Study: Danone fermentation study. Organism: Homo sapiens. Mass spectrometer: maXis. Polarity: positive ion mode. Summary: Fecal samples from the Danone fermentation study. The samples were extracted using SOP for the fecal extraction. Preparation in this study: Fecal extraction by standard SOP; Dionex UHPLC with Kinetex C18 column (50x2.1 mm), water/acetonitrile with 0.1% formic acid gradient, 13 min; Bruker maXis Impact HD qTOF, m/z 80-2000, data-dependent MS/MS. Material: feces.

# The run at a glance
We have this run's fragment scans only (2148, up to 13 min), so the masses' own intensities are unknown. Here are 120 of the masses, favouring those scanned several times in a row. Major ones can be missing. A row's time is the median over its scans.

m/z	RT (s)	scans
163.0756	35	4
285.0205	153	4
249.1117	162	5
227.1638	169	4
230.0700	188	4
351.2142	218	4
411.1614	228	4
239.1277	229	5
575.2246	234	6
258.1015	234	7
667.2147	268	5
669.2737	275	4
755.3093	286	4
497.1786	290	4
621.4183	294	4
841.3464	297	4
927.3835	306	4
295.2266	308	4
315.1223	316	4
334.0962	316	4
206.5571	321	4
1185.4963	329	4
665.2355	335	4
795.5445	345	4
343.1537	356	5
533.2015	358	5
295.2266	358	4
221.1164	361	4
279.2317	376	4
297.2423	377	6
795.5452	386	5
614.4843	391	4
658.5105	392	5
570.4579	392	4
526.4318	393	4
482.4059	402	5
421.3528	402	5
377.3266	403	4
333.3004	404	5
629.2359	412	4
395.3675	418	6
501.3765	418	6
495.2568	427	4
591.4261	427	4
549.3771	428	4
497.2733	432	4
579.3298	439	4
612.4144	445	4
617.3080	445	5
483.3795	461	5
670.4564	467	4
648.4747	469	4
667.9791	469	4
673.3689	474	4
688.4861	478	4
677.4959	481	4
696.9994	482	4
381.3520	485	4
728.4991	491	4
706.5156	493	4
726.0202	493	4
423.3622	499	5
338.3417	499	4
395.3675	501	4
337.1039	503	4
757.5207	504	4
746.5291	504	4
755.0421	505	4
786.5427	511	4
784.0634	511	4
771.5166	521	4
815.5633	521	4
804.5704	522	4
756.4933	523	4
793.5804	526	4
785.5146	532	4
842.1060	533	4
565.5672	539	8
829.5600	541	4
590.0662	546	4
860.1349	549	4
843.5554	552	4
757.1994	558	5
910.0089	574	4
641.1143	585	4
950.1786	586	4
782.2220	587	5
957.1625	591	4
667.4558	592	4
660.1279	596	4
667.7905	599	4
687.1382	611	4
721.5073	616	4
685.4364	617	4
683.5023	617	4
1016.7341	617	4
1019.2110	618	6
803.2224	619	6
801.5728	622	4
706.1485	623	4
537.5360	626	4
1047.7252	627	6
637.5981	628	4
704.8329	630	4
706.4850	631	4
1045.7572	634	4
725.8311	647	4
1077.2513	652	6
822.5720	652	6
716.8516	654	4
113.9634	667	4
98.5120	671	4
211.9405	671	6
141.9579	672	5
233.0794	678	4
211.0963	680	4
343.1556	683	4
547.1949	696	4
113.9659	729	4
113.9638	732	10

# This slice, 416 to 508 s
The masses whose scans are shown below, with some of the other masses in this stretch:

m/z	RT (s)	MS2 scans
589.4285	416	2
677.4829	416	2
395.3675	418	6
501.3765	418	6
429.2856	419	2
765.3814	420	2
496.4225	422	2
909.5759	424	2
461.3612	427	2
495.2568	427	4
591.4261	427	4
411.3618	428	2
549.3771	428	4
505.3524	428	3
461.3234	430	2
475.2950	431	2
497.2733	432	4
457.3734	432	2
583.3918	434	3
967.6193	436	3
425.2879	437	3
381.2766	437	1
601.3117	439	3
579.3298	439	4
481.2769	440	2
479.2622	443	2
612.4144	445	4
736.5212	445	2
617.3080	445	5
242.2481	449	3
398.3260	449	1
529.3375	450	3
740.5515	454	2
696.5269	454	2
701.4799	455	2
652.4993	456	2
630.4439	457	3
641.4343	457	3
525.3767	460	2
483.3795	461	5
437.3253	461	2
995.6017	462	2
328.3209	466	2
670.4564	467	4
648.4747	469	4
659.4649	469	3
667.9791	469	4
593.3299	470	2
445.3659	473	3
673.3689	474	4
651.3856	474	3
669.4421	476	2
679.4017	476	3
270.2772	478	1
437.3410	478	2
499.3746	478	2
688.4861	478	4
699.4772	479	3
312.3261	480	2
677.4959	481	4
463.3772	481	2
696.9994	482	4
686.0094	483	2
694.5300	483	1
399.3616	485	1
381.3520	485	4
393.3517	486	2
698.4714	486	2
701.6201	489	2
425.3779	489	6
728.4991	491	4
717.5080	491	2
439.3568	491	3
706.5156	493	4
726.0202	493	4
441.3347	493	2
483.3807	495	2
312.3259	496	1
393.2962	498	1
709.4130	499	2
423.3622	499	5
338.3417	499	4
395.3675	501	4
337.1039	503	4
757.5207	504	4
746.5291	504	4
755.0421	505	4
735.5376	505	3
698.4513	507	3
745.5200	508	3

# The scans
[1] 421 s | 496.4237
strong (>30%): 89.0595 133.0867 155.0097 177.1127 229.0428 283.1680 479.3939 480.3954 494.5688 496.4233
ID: Best ion formula, uncertain: C26H58NO7+. A better scan would help confirm this.

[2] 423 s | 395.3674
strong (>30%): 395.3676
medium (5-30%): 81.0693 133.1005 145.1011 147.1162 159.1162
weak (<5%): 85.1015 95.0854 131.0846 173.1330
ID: Best ion formula, uncertain: C29H47+. Confidence 0.88. Likely class: Steroids and steroid derivatives.
Candidates, with the chance of each: Ikshusterol, CCC(CCC(C)C1CCC2C3C(O)C=C4CC(O)CCC4(C)C3CCC12C)C(C)C as [M+H-2H2O]+, p=0.19; Stigmast-4-ene-3,6-diol, CCC(CCC(C)C1CCC2C3CC(O)C4=CC(O)CCC4(C)C3CCC12C)C(C)C as [M+H-2H2O]+, p=0.04; CCC(CCC(C)C1CCC2C3C=CC4=CC=CCC4(C)C3CCC12C)C(C)C as [M+H]+, p=0.04; none of these, p=0.73
Peaks: 395.3676: C29H47+ precursor; 173.1330: C13H17+; 159.1162: C12H15+; 147.1162: C11H15+; 145.1011: C11H13+; 133.1005: C10H13+; 131.0846: C10H11+; 95.0854: C7H11+; 85.1015: C6H13+; 81.0693: C6H9+

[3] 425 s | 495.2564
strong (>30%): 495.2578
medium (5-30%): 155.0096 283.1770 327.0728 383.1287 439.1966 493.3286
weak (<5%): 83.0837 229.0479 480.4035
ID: Unknown.

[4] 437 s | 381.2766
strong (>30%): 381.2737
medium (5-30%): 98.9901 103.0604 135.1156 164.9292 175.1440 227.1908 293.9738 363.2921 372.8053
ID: Best ion formula, uncertain: C24H38NaO2+. This ion alone may not settle the call. Much of the strong signal is not assigned to this ion.

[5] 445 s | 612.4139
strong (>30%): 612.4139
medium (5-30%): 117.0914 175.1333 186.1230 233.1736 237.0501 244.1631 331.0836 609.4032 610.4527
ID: Low-mass fragments fit 117.0914 C6H13O2+.

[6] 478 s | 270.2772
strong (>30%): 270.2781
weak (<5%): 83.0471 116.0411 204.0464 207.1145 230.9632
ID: Best ion formula, uncertain: C17H36NO+. A better scan would help confirm this.

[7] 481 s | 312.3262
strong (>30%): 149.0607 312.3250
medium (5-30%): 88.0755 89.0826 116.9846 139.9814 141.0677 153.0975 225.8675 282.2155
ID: Composition C20H42NO+; not identified further. A better scan would help confirm this.

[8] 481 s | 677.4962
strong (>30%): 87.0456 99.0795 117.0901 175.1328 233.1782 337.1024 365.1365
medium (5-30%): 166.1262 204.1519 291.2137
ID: Best ion formula, uncertain: C40H69O8+. A better scan would help confirm this.

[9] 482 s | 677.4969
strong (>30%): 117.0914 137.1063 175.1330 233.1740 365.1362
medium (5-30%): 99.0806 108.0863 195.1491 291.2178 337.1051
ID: Best ion formula, uncertain: C40H69O8+. A better scan would help confirm this. Confidence 0.82.
Peaks: 291.2178: C15H31O5+; 233.1740: C12H25O4+; 175.1330: C9H19O3+; 117.0914: C6H13O2+; 99.0806: C6H11O+

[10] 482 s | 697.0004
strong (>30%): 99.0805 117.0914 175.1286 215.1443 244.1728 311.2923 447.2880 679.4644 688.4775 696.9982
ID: Low-mass fragments fit 117.0914 C6H13O2+, 99.0805 C6H11O+.

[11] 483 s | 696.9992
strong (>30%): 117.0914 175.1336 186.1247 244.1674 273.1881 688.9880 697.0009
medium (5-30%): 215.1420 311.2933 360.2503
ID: Low-mass fragments fit 117.0914 C6H13O2+.

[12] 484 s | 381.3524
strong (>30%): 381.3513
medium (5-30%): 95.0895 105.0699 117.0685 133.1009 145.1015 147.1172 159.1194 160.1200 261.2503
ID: Best ion formula, uncertain: C28H45+. A better scan would help confirm this.

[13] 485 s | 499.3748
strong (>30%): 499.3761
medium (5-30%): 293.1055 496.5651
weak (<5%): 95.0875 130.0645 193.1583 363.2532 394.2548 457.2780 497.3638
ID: Best ion formula, uncertain: C30H52NaO4+. A better scan would help confirm this.

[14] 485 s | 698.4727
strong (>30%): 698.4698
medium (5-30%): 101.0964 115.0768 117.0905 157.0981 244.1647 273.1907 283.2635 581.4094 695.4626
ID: Low-mass fragments fit 101.0964 C6H13O+.

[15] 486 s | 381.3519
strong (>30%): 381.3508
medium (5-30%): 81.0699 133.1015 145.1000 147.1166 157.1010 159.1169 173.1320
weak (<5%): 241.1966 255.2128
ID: Likely formula C28H48O2 ([M+H-2H2O]+, ion C28H45+). Confidence 0.80. Likely class: Steroids and steroid derivatives.
Candidates for C28H48O2 [M+H-2H2O]+, with the chance of each: CC(C)C(C)CCC(C)C1CCC2C3C(O)C=C4CC(O)CCC4(C)C3CCC12C, p=0.10; none of these, p=0.90
Peaks: 381.3508: C28H45+ precursor; 173.1320: C13H17+; 159.1169: C12H15+; 157.1010: C12H13+; 147.1166: C11H15+; 133.1015: C10H13+; 81.0699: C6H9+

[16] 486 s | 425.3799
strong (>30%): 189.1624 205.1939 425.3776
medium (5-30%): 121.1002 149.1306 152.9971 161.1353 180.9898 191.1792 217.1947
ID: Best ion formula, uncertain: C30H49O+.

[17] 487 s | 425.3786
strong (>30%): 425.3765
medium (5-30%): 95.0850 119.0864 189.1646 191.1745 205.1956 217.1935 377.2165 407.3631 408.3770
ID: Composition C30H49O+; not identified further.

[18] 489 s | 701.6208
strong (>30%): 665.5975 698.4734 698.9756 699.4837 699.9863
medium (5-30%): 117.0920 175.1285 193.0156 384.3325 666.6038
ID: Composition C44H81N2O4+; not identified further. A better scan would help confirm this. Much of the strong signal is not assigned to this ion.

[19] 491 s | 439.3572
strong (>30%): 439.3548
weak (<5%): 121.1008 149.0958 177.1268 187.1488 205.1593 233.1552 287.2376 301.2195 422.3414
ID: Composition C30H47O2+; not identified further.

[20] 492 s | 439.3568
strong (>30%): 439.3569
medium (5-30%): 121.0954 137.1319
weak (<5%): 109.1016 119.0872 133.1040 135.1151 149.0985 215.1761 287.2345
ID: Composition C30H47O2+; not identified further.

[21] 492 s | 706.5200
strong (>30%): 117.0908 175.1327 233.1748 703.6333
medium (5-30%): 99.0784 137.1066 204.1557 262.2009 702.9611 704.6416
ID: Low-mass fragments fit 137.1066 C8H13N2+.

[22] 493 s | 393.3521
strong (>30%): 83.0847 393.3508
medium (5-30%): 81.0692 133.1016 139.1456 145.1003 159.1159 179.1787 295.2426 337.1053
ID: Best ion formula, uncertain: C29H45+. A better scan would help confirm this. Confidence 0.76.
Peaks: 393.3508: C29H45+ precursor; 295.2426: C22H31+ (loss of C7H14); 179.1787: C13H23+; 159.1159: C12H15+; 145.1003: C11H13+; 133.1016: C10H13+; 83.0847: C6H11+; 81.0692: C6H9+

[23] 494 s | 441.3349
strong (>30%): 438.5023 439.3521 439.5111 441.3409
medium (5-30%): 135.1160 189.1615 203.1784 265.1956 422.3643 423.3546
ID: Low-mass fragments fit 135.1160 C10H15+.

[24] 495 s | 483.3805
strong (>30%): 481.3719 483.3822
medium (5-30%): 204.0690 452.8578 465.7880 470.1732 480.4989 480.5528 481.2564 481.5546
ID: Best ion formula, uncertain: C32H51O3+. A better scan would help confirm this.

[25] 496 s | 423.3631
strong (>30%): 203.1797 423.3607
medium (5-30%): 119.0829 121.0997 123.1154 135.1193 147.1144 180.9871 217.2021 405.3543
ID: Best ion formula, uncertain: C30H47O+.

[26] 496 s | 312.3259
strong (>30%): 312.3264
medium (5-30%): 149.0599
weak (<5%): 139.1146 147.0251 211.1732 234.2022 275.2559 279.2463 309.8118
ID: Best ion formula, uncertain: C20H42NO+. A better scan would help confirm this.

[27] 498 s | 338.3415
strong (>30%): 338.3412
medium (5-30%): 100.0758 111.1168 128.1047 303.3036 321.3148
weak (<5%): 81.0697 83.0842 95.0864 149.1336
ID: Composition C22H44NO+; not identified further. A better scan would help confirm this.

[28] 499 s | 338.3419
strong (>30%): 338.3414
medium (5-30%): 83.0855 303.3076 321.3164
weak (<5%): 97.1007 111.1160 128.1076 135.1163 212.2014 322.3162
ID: Likely formula C22H43NO ([M+H]+, ion C22H44NO+). Confidence 0.87.
Peaks: 338.3414: C22H44NO+ precursor; 321.3164: C22H41O+ (loss of NH3); 212.2014: C13H26NO+; 135.1163: C10H15+; 128.1076: C7H14NO+; 111.1160: C8H15+; 97.1007: C7H13+; 83.0855: C6H11+

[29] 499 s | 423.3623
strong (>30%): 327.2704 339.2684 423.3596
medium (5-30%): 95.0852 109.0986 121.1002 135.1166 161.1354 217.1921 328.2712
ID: Likely formula C30H46O ([M+H]+, ion C30H47O+).

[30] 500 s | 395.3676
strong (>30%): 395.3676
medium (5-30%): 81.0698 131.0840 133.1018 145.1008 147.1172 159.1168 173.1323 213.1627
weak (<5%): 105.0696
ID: Best ion formula, uncertain: C29H47+. Confidence 0.88. Likely class: Steroids and steroid derivatives.
Candidates, with the chance of each: Ikshusterol, CCC(CCC(C)C1CCC2C3C(O)C=C4CC(O)CCC4(C)C3CCC12C)C(C)C as [M+H-2H2O]+, p=0.19; Stigmast-4-ene-3,6-diol, CCC(CCC(C)C1CCC2C3CC(O)C4=CC(O)CCC4(C)C3CCC12C)C(C)C as [M+H-2H2O]+, p=0.04; CCC(CCC(C)C1CCC2C3C=CC4=CC=CCC4(C)C3CCC12C)C(C)C as [M+H]+, p=0.04; none of these, p=0.73
Peaks: 395.3676: C29H47+ precursor; 213.1627: C16H21+; 173.1323: C13H17+; 159.1168: C12H15+; 147.1172: C11H15+; 145.1008: C11H13+; 133.1018: C10H13+; 105.0696: C8H9+; 81.0698: C6H9+

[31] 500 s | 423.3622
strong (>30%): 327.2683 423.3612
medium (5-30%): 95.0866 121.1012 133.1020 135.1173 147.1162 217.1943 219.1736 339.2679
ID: Likely formula C30H46O ([M+H]+, ion C30H47O+). Confidence 0.84.
Peaks: 423.3612: C30H47O+ precursor; 339.2679: C24H35O+ (loss of C6H12); 327.2683: C23H35O+ (loss of C7H12); 219.1736: C15H23O+; 217.1943: C16H25+; 147.1162: C11H15+; 135.1173: C10H15+; 133.1020: C10H13+; 121.1012: C9H13+

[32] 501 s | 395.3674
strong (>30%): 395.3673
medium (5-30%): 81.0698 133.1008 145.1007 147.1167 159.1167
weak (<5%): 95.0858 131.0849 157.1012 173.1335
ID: Best ion formula, uncertain: C29H47+. Confidence 0.88. Likely class: Steroids and steroid derivatives.
Candidates, with the chance of each: Ikshusterol, CCC(CCC(C)C1CCC2C3C(O)C=C4CC(O)CCC4(C)C3CCC12C)C(C)C as [M+H-2H2O]+, p=0.19; Stigmast-4-ene-3,6-diol, CCC(CCC(C)C1CCC2C3CC(O)C4=CC(O)CCC4(C)C3CCC12C)C(C)C as [M+H-2H2O]+, p=0.04; CCC(CCC(C)C1CCC2C3C=CC4=CC=CCC4(C)C3CCC12C)C(C)C as [M+H]+, p=0.04; none of these, p=0.73
Peaks: 395.3673: C29H47+ precursor; 159.1167: C12H15+; 157.1012: C12H13+; 147.1167: C11H15+; 145.1007: C11H13+; 133.1008: C10H13+; 131.0849: C10H11+; 95.0858: C7H11+; 81.0698: C6H9+

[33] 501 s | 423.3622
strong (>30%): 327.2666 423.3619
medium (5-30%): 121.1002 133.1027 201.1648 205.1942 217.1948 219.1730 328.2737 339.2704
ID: Likely formula C30H46O ([M+H]+, ion C30H47O+). Confidence 0.83.
Peaks: 423.3619: C30H47O+ precursor; 328.2737: C23H36O+•; 327.2666: C23H35O+ (loss of C7H12); 219.1730: C15H23O+; 217.1948: C16H25+; 205.1942: C15H25+; 121.1002: C9H13+

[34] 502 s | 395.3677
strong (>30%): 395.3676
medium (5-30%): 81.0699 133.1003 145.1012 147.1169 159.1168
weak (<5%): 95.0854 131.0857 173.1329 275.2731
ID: Best ion formula, uncertain: C29H47+. Confidence 0.88. Likely class: Steroids and steroid derivatives.
Candidates, with the chance of each: Ikshusterol, CCC(CCC(C)C1CCC2C3C(O)C=C4CC(O)CCC4(C)C3CCC12C)C(C)C as [M+H-2H2O]+, p=0.19; Stigmast-4-ene-3,6-diol, CCC(CCC(C)C1CCC2C3CC(O)C4=CC(O)CCC4(C)C3CCC12C)C(C)C as [M+H-2H2O]+, p=0.04; CCC(CCC(C)C1CCC2C3C=CC4=CC=CCC4(C)C3CCC12C)C(C)C as [M+H]+, p=0.04; none of these, p=0.73
Peaks: 395.3676: C29H47+ precursor; 275.2731: C20H35+; 173.1329: C13H17+; 159.1168: C12H15+; 147.1169: C11H15+; 145.1012: C11H13+; 133.1003: C10H13+; 131.0857: C10H11+; 95.0854: C7H11+; 81.0699: C6H9+

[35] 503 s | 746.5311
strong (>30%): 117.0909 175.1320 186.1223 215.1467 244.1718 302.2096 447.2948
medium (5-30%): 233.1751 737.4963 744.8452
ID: No annotation.

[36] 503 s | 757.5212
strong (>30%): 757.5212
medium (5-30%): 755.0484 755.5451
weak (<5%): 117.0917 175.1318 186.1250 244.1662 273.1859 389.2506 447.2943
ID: Low-mass fragments fit 117.0917 C6H13O2+.

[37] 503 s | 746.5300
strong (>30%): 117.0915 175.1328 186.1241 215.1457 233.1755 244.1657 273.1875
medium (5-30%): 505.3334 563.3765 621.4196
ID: Low-mass fragments fit 117.0915 C6H13O2+.

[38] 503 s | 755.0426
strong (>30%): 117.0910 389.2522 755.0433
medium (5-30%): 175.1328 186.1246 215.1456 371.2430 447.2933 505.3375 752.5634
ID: Low-mass fragments fit 117.0910 C6H13O2+.

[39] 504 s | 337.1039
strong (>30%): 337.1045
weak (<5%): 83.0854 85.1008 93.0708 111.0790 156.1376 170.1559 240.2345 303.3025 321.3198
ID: Best ion formula, uncertain: C18H18NaO5+. A better scan would help confirm this.

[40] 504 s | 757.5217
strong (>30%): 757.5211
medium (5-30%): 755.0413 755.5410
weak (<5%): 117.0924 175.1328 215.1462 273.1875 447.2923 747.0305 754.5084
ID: Best ion formula, uncertain: C41H75NO9P+. What was isolated is the M+1 isotope of that ion.

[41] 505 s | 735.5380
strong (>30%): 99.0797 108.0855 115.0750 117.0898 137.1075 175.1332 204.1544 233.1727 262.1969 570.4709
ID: Low-mass fragments fit 137.1075 C8H13N2+.

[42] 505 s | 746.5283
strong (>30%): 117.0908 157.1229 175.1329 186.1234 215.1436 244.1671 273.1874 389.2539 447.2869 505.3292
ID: Low-mass fragments fit 157.1229 C9H17O2+.

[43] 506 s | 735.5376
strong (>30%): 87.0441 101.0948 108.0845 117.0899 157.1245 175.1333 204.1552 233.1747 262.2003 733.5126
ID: Low-mass fragments fit 87.0441 C4H7O2+.

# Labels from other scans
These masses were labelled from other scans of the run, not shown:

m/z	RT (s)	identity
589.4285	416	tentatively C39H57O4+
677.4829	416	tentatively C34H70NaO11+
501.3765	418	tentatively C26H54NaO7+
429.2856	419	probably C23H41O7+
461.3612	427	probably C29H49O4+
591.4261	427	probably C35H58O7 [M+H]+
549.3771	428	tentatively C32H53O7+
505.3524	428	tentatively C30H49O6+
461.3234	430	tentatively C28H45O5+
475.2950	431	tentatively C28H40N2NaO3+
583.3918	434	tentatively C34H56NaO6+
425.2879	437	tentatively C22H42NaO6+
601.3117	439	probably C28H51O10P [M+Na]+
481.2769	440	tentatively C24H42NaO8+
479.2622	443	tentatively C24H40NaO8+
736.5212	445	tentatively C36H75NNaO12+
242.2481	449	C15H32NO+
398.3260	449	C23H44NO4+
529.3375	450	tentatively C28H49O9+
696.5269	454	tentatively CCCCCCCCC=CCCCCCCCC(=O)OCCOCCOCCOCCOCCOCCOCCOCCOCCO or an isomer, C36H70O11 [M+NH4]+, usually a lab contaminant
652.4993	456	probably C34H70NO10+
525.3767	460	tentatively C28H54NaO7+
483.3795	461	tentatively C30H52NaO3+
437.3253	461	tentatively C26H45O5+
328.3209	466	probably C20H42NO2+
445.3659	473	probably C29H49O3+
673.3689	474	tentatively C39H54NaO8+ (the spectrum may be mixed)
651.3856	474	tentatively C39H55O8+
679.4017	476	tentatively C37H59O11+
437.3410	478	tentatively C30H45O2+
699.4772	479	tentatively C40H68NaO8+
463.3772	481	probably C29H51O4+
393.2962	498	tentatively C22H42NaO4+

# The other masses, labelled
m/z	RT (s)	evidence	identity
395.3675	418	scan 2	tentatively C29H47+
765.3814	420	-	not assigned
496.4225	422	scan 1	tentatively C26H58NO7+
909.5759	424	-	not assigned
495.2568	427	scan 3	not assigned
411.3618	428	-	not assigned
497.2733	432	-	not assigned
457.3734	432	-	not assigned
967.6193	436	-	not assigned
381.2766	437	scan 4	tentatively C24H38NaO2+ (the spectrum may be mixed)
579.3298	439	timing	probably [M+H]+ of the molecule that gives 601.3117 (C28H51O10P)
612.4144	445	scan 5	not assigned
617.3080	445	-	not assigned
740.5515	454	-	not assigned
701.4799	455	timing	probably [M+Na]+ of the molecule that gives 696.5269 (C36H70O11), usually a lab contaminant
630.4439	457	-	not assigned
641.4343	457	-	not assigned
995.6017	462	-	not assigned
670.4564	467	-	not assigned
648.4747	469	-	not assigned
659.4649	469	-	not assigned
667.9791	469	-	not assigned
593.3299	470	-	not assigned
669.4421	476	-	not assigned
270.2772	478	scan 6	tentatively C17H36NO+
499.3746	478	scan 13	tentatively C30H52NaO4+
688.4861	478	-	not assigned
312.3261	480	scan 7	probably C20H42NO+
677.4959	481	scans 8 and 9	tentatively C40H69O8+
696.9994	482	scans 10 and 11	not assigned
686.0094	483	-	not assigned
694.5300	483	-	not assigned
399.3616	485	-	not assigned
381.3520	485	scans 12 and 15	probably C28H48O2 [M+H-2H2O]+
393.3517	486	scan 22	tentatively C29H45+
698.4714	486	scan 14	not assigned
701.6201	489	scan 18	probably C44H81N2O4+ (the spectrum may be mixed)
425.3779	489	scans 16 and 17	tentatively C30H49O+
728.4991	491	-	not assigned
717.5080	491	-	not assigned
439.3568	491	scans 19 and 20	probably C30H47O2+
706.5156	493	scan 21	not assigned
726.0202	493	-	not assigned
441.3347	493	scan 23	not assigned
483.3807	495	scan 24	tentatively C32H51O3+
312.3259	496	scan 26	tentatively C20H42NO+
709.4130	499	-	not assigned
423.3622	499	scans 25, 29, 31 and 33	probably C30H46O [M+H]+
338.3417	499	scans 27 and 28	probably C22H43NO [M+H]+
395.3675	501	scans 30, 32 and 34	tentatively C29H47+
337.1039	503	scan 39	tentatively C18H18NaO5+
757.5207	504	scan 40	perhaps an isotope peak of C41H75NO9P+
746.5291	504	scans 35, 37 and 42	not assigned
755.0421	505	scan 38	not assigned
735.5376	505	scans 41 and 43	not assigned
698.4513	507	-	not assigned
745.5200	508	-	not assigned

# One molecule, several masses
- At 439 s, 2 masses probably come from one molecule, C28H51O10P: 601.3117 [M+Na]+ and 579.3298 [M+H]+.
- At 454 s, 2 masses probably come from one molecule, tentatively CCCCCCCCC=CCCCCCCCC(=O)OCCOCCOCCOCCOCCOCCOCCOCCOCCO or an isomer (C36H70O11), usually a lab contaminant: 696.5269 [M+NH4]+ and 701.4799 [M+Na]+.